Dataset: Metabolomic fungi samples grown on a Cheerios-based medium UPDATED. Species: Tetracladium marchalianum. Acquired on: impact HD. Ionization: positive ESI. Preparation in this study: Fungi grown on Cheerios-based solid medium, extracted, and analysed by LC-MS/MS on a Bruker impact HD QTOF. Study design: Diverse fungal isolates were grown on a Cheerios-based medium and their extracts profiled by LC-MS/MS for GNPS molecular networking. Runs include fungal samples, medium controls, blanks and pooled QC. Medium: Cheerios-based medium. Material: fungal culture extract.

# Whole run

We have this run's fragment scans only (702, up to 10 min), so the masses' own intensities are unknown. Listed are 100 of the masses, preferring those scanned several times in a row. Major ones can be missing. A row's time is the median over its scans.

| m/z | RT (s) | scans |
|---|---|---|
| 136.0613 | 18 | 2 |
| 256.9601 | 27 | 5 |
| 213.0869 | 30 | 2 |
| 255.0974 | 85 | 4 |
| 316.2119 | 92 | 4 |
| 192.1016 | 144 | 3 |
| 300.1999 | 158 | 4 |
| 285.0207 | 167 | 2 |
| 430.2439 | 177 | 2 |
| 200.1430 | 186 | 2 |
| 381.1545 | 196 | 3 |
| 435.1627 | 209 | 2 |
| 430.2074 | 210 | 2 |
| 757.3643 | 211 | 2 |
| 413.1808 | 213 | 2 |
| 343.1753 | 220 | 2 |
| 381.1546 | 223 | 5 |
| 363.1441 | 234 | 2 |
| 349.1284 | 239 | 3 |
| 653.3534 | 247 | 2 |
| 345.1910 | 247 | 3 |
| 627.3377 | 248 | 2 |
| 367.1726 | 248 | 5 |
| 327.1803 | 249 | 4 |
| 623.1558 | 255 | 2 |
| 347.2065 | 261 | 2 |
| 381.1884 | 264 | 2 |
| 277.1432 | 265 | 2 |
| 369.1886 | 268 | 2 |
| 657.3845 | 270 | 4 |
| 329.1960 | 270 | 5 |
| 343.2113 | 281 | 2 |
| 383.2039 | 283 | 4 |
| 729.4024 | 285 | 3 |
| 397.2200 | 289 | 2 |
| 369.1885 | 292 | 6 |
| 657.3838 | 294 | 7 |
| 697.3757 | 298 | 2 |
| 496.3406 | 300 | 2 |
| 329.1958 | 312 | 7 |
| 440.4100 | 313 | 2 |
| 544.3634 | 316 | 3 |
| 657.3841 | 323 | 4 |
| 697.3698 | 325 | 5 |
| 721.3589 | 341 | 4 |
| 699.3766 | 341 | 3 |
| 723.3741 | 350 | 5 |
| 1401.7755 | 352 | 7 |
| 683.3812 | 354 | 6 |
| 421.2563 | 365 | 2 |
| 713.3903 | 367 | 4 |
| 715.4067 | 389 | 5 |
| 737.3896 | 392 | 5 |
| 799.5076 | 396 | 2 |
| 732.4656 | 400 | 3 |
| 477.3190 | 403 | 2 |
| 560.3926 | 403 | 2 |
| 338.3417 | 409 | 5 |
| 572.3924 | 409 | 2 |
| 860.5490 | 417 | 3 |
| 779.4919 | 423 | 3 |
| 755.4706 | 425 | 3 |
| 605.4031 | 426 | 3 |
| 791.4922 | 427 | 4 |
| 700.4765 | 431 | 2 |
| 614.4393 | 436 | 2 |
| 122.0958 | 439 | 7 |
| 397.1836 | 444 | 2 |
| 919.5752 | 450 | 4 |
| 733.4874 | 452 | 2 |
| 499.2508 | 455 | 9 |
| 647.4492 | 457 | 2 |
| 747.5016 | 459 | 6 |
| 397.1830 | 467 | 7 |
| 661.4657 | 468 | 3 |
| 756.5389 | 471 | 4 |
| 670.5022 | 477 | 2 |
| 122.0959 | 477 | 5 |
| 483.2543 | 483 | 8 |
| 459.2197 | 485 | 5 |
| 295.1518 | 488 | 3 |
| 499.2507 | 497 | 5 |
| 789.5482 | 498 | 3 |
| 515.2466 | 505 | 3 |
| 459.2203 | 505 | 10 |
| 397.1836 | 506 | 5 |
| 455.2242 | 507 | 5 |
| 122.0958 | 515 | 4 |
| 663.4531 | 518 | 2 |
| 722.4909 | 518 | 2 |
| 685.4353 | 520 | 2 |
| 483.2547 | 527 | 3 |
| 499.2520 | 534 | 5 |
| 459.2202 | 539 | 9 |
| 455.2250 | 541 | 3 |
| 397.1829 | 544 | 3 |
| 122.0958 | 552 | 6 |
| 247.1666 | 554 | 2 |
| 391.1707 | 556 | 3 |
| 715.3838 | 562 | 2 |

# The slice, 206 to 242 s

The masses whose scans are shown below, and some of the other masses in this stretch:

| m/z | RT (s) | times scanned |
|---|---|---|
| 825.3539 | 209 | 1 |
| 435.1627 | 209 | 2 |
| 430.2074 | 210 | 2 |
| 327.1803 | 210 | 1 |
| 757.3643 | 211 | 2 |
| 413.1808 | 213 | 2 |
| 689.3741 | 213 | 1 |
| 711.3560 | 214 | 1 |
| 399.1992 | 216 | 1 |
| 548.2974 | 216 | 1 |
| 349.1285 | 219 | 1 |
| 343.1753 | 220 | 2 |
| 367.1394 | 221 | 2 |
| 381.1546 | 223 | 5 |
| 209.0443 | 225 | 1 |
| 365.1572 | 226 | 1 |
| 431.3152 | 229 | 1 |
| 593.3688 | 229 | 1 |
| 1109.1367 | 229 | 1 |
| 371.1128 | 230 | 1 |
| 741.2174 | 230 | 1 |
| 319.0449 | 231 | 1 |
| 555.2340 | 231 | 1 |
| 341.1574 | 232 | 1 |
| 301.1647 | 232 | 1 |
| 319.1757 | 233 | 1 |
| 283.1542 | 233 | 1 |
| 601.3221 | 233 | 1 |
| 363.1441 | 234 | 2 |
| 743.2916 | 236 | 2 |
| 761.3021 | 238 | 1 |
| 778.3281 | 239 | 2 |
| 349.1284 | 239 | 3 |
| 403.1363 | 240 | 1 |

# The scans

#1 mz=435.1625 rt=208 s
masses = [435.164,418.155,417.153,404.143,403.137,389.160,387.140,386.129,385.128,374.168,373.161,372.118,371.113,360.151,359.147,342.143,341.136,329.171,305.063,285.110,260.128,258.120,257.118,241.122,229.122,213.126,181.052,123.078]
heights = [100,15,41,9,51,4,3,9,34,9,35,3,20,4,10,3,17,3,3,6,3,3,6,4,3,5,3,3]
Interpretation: Likely formula C20H28O9 ([M+Na]+, ion C20H28NaO9+). (p = 0.75).
Annotated peaks:
435.164 = precursor
417.153 = C20H26NaO8+ loss of H2O
403.137 = C19H24NaO8+ loss of CH4O
387.140 = C19H24NaO7+ loss of CH4O2
374.168 = C19H27NaO6+•
373.161 = C19H26NaO6+ loss of CH2O3
329.171 = C18H26NaO4+
305.063 = C13H14NaO7+
241.122 = C16H17O2+
229.122 = C15H17O2+
213.126 = C15H17O+
123.078 = C6H12NaO+

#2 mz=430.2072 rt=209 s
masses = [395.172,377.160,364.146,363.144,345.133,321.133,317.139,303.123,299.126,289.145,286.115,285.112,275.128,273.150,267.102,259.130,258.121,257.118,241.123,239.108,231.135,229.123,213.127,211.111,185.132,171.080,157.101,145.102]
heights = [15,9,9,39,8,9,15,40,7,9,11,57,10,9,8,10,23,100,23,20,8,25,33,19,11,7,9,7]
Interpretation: Appears at about the same time as scan 1, and the two masses fit one molecule, C20H28O9, as [M+Na]+ there and [M+NH4]+ here. That would make the ion C20H32NO9+.
Annotated peaks:
377.160 = C20H25O7+ loss of 2 H2O + NH3
363.144 = C19H23O7+
345.133 = C19H21O6+
321.133 = C17H21O6+
317.139 = C18H21O5+
303.123 = C17H19O5+
299.126 = C18H19O4+
285.112 = C17H17O4+
267.102 = C17H15O3+
229.123 = C15H17O2+
213.127 = C15H17O+
211.111 = C15H15O+
185.132 = C14H17+
171.080 = C12H11O+
157.101 = C12H13+
145.102 = C11H13+

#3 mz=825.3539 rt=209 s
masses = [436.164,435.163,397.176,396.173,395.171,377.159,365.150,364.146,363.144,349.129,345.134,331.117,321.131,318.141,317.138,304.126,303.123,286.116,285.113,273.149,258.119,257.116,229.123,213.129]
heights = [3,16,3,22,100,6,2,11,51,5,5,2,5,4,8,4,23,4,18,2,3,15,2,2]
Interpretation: Best ion formula, uncertain: C40H57O18+. Another ion of the same compound would help confirm this. (p = 0.55).
Annotated peaks:
435.163 = C22H27O9+
395.171 = C20H27O8+
377.159 = C20H25O7+
363.144 = C19H23O7+
349.129 = C18H21O7+
345.134 = C19H21O6+
321.131 = C17H21O6+
317.138 = C18H21O5+
303.123 = C17H19O5+
285.113 = C17H17O4+
257.116 = C16H17O3+

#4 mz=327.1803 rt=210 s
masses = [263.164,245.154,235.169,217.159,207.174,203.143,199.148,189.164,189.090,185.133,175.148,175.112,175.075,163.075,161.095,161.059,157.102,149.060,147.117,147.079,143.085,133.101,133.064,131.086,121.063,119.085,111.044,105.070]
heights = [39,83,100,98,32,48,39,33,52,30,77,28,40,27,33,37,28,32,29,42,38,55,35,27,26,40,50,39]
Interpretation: Likely formula C17H26O6 ([M+H]+, ion C17H27O6+). (p = 0.84).
Annotated peaks:
263.164 = C16H23O3+ loss of CH2O2 + H2O
245.154 = C16H21O2+
235.169 = C15H23O2+ loss of C2H4O4
217.159 = C15H21O+
207.174 = C14H23O+
203.143 = C14H19O+
199.148 = C15H19+
189.164 = C14H21+
185.133 = C14H17+
175.148 = C13H19+
175.112 = C12H15O+
175.075 = C11H11O2+
163.075 = C10H11O2+
161.095 = C11H13O+
161.059 = C10H9O2+
149.060 = C9H9O2+
147.117 = C11H15+
143.085 = C11H11+
133.101 = C10H13+
133.064 = C9H9O+
131.086 = C10H11+
119.085 = C9H11+
111.044 = C6H7O2+
105.070 = C8H9+
Ranked candidates for C17H26O6 [M+H]+:
2-(1-carboxyundec-10-enyl)-5-oxooxolane-2-carboxylic acid, C=CCCCCCCCCC(C(=O)O)C1(C(=O)O)CCC(=O)O1 29%
CCCCCCC1C=CC(C(C)C(=O)O)C(C(=O)O)C1C(=O)O 4%
CCCCCCC1C=CC(CCC(=O)O)C(C(=O)O)C1C(=O)O 3%
not listed 64%

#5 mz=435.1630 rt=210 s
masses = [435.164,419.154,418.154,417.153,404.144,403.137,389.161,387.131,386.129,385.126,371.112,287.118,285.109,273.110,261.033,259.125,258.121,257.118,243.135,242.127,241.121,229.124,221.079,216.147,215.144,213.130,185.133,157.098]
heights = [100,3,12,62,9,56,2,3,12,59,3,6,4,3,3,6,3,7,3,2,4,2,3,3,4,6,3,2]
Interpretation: Likely formula C20H28O9 ([M+Na]+, ion C20H28NaO9+). This scan alone may not settle the call. (p = 0.71).
Annotated peaks:
435.164 = precursor
417.153 = C20H26NaO8+ loss of H2O
404.144 = C19H25NaO8+•
403.137 = C19H24NaO8+ loss of CH4O
285.109 = C15H18NaO4+
273.110 = C14H18NaO4+
243.135 = C14H20NaO2+
221.079 = C10H14NaO4+

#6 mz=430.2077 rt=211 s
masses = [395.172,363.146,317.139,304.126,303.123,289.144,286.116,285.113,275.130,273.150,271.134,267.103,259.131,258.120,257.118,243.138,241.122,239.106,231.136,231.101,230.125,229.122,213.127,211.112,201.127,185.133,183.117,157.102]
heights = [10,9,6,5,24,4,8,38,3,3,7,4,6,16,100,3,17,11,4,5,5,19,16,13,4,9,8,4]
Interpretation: Appears at about the same time as scan 1, and together they fit one molecule, C20H28O9, as [M+Na]+ there and [M+NH4]+ here. That would make the ion C20H32NO9+.

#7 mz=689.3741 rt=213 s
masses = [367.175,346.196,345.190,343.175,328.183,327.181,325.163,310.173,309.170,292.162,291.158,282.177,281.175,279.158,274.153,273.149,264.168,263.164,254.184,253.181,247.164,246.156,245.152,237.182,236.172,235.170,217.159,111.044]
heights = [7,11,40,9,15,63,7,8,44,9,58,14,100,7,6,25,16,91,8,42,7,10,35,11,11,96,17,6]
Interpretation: Best ion formula, uncertain: C34H57O14+. Another ion of the same compound would help confirm this. (p = 0.58).
Annotated peaks:
367.175 = C19H27O7+
345.190 = C17H29O7+
343.175 = C17H27O7+
327.181 = C17H27O6+
325.163 = C17H25O6+
309.170 = C17H25O5+
291.158 = C17H23O4+
281.175 = C16H25O4+
279.158 = C16H23O4+
273.149 = C17H21O3+
263.164 = C16H23O3+
253.181 = C15H25O3+
245.152 = C16H21O2+
235.170 = C15H23O2+
217.159 = C15H21O+
111.044 = C6H7O2+

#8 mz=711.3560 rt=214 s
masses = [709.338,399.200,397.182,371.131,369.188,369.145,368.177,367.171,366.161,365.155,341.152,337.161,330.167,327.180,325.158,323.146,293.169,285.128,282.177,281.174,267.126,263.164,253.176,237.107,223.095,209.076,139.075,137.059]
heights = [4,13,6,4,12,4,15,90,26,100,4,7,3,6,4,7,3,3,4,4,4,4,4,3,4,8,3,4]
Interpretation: Best ion formula, uncertain: C34H56NaO14+. Another ion of the same compound would help confirm this. (p = 0.51).
Annotated peaks:
397.182 = C18H30NaO8+
367.171 = C17H28NaO7+
365.155 = C17H26NaO7+
337.161 = C16H26NaO6+
327.180 = C17H27O6+
323.146 = C15H24NaO6+
263.164 = C16H23O3+

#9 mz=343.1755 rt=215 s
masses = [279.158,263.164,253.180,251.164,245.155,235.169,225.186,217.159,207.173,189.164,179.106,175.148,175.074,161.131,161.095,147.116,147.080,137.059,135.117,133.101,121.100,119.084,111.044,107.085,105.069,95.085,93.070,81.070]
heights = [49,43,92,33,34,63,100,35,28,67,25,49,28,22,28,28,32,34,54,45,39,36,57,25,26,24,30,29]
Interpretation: Best ion formula, uncertain: C17H27O7+. (p = 0.57).
Annotated peaks:
279.158 = C16H23O4+ loss of CH2O2 + H2O
263.164 = C16H23O3+ loss of CH4O4
253.180 = C15H25O3+ loss of C2H2O4
251.164 = C15H23O3+ loss of C2H4O4
235.169 = C15H23O2+
217.159 = C15H21O+
207.173 = C14H23O+
189.164 = C14H21+
179.106 = C11H15O2+
175.148 = C13H19+
175.074 = C11H11O2+
161.095 = C11H13O+
147.116 = C11H15+
147.080 = C10H11O+
135.117 = C10H15+
133.101 = C10H13+
121.100 = C9H13+
119.084 = C9H11+
111.044 = C6H7O2+
107.085 = C8H11+
105.069 = C8H9+
95.085 = C7H11+
93.070 = C7H9+
81.070 = C6H9+

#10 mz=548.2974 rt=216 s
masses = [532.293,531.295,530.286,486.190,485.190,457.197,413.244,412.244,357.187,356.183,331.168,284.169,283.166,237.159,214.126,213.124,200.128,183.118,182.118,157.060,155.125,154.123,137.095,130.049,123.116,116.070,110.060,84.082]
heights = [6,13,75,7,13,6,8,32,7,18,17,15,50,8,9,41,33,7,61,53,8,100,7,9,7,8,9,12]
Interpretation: Neutral losses: H2O to 530.286. Formula candidates: C28H42N3O8+ 0.66. The first would be C28H41N3O8 as [M+H]+. Assuming C28H42N3O8+: assigned product ions: 530.286 C28H40N3O7+, 412.244 C20H34N3O6+, 283.166 C14H23N2O4+, 237.159 C13H21N2O2+, 213.124 C10H17N2O3+, 200.128 C10H18NO3+, 182.118 C10H16NO2+, 157.060 C6H9N2O3+, 154.123 C9H16NO+, 130.049 C5H8NO3+, 123.116 C9H15+, 116.070 C5H10NO2+, 110.060 C6H8NO+.

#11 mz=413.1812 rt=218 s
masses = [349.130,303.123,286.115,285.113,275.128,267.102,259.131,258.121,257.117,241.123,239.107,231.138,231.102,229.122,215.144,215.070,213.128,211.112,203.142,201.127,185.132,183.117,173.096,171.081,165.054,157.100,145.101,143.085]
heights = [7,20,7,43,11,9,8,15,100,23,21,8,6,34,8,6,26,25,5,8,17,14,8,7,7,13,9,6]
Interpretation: Comes out with scan 1, and the two masses fit one molecule, C20H28O9, as [M+Na]+ there and [M+H]+ here. That would make the ion C20H29O9+.
Annotated peaks:
303.123 = C17H19O5+
285.113 = C17H17O4+
275.128 = C16H19O4+
267.102 = C17H15O3+
259.131 = C16H19O3+
231.138 = C15H19O2+
231.102 = C14H15O3+
229.122 = C15H17O2+
215.070 = C13H11O3+
213.128 = C15H17O+
211.112 = C15H15O+
203.142 = C14H19O+
201.127 = C14H17O+
185.132 = C14H17+
183.117 = C14H15+
173.096 = C12H13O+
171.081 = C12H11O+
165.054 = C9H9O3+
157.100 = C12H13+
145.101 = C11H13+
143.085 = C11H11+

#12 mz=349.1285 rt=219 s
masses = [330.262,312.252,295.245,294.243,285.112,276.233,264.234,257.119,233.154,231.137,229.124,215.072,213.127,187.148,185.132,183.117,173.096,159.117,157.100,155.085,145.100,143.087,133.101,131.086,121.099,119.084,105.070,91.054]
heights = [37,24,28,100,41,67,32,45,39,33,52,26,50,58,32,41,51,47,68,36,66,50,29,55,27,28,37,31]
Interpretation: Best ion formula, uncertain: C18H21O7+. (p = 0.59).
Annotated peaks:
285.112 = C17H17O4+ loss of CH2O2 + H2O
233.154 = C15H21O2+
231.137 = C15H19O2+
213.127 = C15H17O+
187.148 = C14H19+
185.132 = C14H17+
183.117 = C14H15+
173.096 = C12H13O+
159.117 = C12H15+
157.100 = C12H13+
155.085 = C12H11+
145.100 = C11H13+
133.101 = C10H13+
131.086 = C10H11+
105.070 = C8H9+
91.054 = C7H7+

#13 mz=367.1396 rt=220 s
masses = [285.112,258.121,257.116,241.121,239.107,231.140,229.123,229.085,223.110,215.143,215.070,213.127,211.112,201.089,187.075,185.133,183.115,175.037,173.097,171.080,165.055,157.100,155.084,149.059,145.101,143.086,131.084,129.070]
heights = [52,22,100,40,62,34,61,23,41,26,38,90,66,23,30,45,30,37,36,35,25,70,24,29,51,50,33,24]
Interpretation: Likely formula C18H22O8 ([M+H]+, ion C18H23O8+). (p = 0.90).
Annotated peaks:
285.112 = C17H17O4+
257.116 = C16H17O3+
241.121 = C16H17O2+
239.107 = C16H15O2+
229.123 = C15H17O2+
229.085 = C14H13O3+
215.143 = C15H19O+
215.070 = C13H11O3+
213.127 = C15H17O+
211.112 = C15H15O+
187.075 = C12H11O2+
185.133 = C14H17+
171.080 = C12H11O+
165.055 = C9H9O3+
157.100 = C12H13+
155.084 = C12H11+
149.059 = C9H9O2+
145.101 = C11H13+
143.086 = C11H11+
131.084 = C10H11+
129.070 = C10H9+

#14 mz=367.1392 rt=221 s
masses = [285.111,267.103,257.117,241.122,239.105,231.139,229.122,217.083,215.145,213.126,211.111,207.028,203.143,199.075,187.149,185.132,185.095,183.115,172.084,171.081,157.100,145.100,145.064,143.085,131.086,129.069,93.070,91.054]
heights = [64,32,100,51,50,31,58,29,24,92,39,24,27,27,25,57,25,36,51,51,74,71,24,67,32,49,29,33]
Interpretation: Likely formula C18H22O8 ([M+H]+, ion C18H23O8+). (p = 0.90).
Annotated peaks:
285.111 = C17H17O4+
257.117 = C16H17O3+
241.122 = C16H17O2+
229.122 = C15H17O2+
213.126 = C15H17O+
211.111 = C15H15O+
207.028 = C10H7O5+
203.143 = C14H19O+
199.075 = C13H11O2+
185.132 = C14H17+
185.095 = C13H13O+
171.081 = C12H11O+
157.100 = C12H13+
145.100 = C11H13+
145.064 = C10H9O+
143.085 = C11H11+
129.069 = C10H9+
93.070 = C7H9+
91.054 = C7H7+

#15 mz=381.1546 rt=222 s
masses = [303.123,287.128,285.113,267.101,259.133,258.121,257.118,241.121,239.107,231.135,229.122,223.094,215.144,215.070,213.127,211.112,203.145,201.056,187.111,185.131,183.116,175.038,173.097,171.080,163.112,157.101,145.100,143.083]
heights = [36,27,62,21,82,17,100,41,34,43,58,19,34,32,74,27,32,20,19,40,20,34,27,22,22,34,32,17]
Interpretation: Likely formula C19H24O8 ([M+H]+, ion C19H25O8+). (p = 0.77).
Annotated peaks:
303.123 = C17H19O5+ loss of C2H6O3
287.128 = C17H19O4+ loss of C2H6O4
267.101 = C17H15O3+
259.133 = C16H19O3+
257.118 = C16H17O3+
241.121 = C16H17O2+
239.107 = C16H15O2+
229.122 = C15H17O2+
215.144 = C15H19O+
215.070 = C13H11O3+
213.127 = C15H17O+
211.112 = C15H15O+
187.111 = C13H15O+
183.116 = C14H15+
175.038 = C10H7O3+
171.080 = C12H11O+
163.112 = C11H15O+
157.101 = C12H13+

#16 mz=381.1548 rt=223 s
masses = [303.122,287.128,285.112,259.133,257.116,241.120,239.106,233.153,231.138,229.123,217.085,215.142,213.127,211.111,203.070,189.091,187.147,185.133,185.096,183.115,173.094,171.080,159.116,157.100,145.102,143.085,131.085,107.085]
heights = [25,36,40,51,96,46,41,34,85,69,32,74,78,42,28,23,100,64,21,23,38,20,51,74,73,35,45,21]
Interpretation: Likely formula C19H24O8 ([M+H]+, ion C19H25O8+). (p = 0.77).
Annotated peaks:
303.122 = C17H19O5+ loss of C2H6O3
287.128 = C17H19O4+ loss of C2H6O4
285.112 = C17H17O4+
259.133 = C16H19O3+
257.116 = C16H17O3+
239.106 = C16H15O2+
233.153 = C15H21O2+
231.138 = C15H19O2+
229.123 = C15H17O2+
217.085 = C13H13O3+
215.142 = C15H19O+
213.127 = C15H17O+
211.111 = C15H15O+
203.070 = C12H11O3+
189.091 = C12H13O2+
187.147 = C14H19+
185.133 = C14H17+
185.096 = C13H13O+
171.080 = C12H11O+
159.116 = C12H15+
157.100 = C12H13+
145.102 = C11H13+
143.085 = C11H11+
131.085 = C10H11+
107.085 = C8H11+

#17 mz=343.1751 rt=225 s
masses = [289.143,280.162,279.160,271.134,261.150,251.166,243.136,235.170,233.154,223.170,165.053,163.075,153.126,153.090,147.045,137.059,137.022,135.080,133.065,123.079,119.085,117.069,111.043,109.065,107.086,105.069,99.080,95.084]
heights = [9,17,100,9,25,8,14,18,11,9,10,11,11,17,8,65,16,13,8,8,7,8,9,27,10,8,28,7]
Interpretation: Best ion formula, uncertain: C17H27O7+. (p = 0.80).
Annotated peaks:
289.143 = C17H21O4+ loss of 3 H2O
279.160 = C16H23O4+ loss of CH2O2 + H2O
271.134 = C17H19O3+
235.170 = C15H23O2+
233.154 = C15H21O2+
163.075 = C10H11O2+
153.090 = C9H13O2+
135.080 = C9H11O+
133.065 = C9H9O+
123.079 = C8H11O+
119.085 = C9H11+
117.069 = C9H9+
111.043 = C6H7O2+
109.065 = C7H9O+
107.086 = C8H11+
105.069 = C8H9+
99.080 = C6H11O+

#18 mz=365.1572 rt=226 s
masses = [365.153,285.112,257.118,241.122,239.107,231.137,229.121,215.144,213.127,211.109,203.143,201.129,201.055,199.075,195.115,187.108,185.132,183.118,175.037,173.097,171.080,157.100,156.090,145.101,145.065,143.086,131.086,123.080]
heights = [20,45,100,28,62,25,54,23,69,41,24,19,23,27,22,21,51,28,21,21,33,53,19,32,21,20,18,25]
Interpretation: Small ions: 157.100 C12H13+, 145.101 C11H13+, 131.086 C10H11+.

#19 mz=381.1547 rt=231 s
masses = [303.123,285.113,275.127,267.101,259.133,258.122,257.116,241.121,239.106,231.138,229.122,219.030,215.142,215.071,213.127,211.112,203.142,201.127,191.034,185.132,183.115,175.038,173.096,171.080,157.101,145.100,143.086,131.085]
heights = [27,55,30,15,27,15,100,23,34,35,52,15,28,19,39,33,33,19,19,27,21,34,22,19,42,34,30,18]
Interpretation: Likely formula C19H24O8 ([M+H]+, ion C19H25O8+). (p = 0.79).
Annotated peaks:
303.123 = C17H19O5+ loss of C2H6O3
275.127 = C16H19O4+
267.101 = C17H15O3+
259.133 = C16H19O3+
257.116 = C16H17O3+
241.121 = C16H17O2+
239.106 = C16H15O2+
231.138 = C15H19O2+
229.122 = C15H17O2+
215.142 = C15H19O+
215.071 = C13H11O3+
213.127 = C15H17O+
211.112 = C15H15O+
203.142 = C14H19O+
201.127 = C14H17O+
191.034 = C10H7O4+
185.132 = C14H17+
175.038 = C10H7O3+
173.096 = C12H13O+
171.080 = C12H11O+
157.101 = C12H13+
145.100 = C11H13+
143.086 = C11H11+
131.085 = C10H11+

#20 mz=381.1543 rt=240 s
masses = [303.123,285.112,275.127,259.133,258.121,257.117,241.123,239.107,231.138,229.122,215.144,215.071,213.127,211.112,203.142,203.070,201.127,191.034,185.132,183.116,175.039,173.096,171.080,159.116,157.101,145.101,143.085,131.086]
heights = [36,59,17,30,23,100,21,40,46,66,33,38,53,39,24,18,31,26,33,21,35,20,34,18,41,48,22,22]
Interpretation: Likely formula C19H24O8 ([M+H]+, ion C19H25O8+). (p = 0.79).
Annotated peaks:
303.123 = C17H19O5+ loss of C2H6O3
285.112 = C17H17O4+
275.127 = C16H19O4+
259.133 = C16H19O3+
257.117 = C16H17O3+
239.107 = C16H15O2+
231.138 = C15H19O2+
229.122 = C15H17O2+
215.144 = C15H19O+
215.071 = C13H11O3+
213.127 = C15H17O+
211.112 = C15H15O+
203.142 = C14H19O+
203.070 = C12H11O3+
201.127 = C14H17O+
191.034 = C10H7O4+
185.132 = C14H17+
183.116 = C14H15+
175.039 = C10H7O3+
173.096 = C12H13O+
171.080 = C12H11O+
159.116 = C12H15+
157.101 = C12H13+
145.101 = C11H13+
143.085 = C11H11+
131.086 = C10H11+

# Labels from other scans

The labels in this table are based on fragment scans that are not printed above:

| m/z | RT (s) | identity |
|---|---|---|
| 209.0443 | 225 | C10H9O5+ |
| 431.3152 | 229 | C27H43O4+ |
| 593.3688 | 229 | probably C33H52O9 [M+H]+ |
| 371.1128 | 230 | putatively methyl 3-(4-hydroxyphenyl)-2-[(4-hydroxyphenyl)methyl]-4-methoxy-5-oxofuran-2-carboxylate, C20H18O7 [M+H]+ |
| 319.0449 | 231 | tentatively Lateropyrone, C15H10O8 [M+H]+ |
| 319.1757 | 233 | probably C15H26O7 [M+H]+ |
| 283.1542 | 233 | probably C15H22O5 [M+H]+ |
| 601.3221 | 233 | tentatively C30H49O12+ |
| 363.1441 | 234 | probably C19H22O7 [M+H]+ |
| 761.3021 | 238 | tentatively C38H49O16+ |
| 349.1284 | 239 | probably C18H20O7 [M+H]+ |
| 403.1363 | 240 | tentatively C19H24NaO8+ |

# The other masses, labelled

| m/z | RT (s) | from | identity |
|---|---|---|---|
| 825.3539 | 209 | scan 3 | tentatively C40H57O18+ |
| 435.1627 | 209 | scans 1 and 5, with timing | probably [M+Na]+ of the molecule that gives 413.1808 (C20H28O9) |
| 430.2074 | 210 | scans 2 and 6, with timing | probably [M+NH4]+ of the molecule that gives 413.1808 (C20H28O9) |
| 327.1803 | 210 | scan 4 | probably C17H26O6 [M+H]+ |
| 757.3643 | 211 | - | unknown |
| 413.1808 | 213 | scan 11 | probably C20H28O9 [M+H]+ |
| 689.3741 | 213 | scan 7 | tentatively C34H57O14+ |
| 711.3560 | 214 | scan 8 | tentatively C34H56NaO14+ |
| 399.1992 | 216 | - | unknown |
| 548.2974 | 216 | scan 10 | unknown |
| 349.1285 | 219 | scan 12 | tentatively C18H21O7+ |
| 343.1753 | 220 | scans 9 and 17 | tentatively C17H27O7+ |
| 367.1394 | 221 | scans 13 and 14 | probably C18H22O8 [M+H]+ |
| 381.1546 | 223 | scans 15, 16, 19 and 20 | probably C19H24O8 [M+H]+ |
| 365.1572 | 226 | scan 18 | unknown |
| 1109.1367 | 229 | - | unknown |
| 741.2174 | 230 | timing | probably [2M+H]+ of the molecule that gives 371.1128 (C20H18O7) |
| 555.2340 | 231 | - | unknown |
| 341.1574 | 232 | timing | probably [M+Na]+ of the molecule that gives 319.1757 (C15H26O7) |
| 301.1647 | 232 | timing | probably [M+H-H2O]+ of the molecule that gives 319.1757 (C15H26O7) |
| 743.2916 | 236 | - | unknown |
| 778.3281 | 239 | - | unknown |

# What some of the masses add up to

- At 213 s, 3 masses probably come from one molecule, C20H28O9: 413.1808 [M+H]+, 435.1627 [M+Na]+ and 430.2074 [M+NH4]+.
- At 230 s, 2 masses probably come from one molecule, putatively methyl 3-(4-hydroxyphenyl)-2-[(4-hydroxyphenyl)methyl]-4-methoxy-5-oxofuran-2-carboxylate (C20H18O7): 371.1128 [M+H]+ and 741.2174 [2M+H]+.
- At 233 s, 3 masses probably come from one molecule, C15H26O7: 319.1757 [M+H]+, 341.1574 [M+Na]+ and 301.1647 [M+H-H2O]+.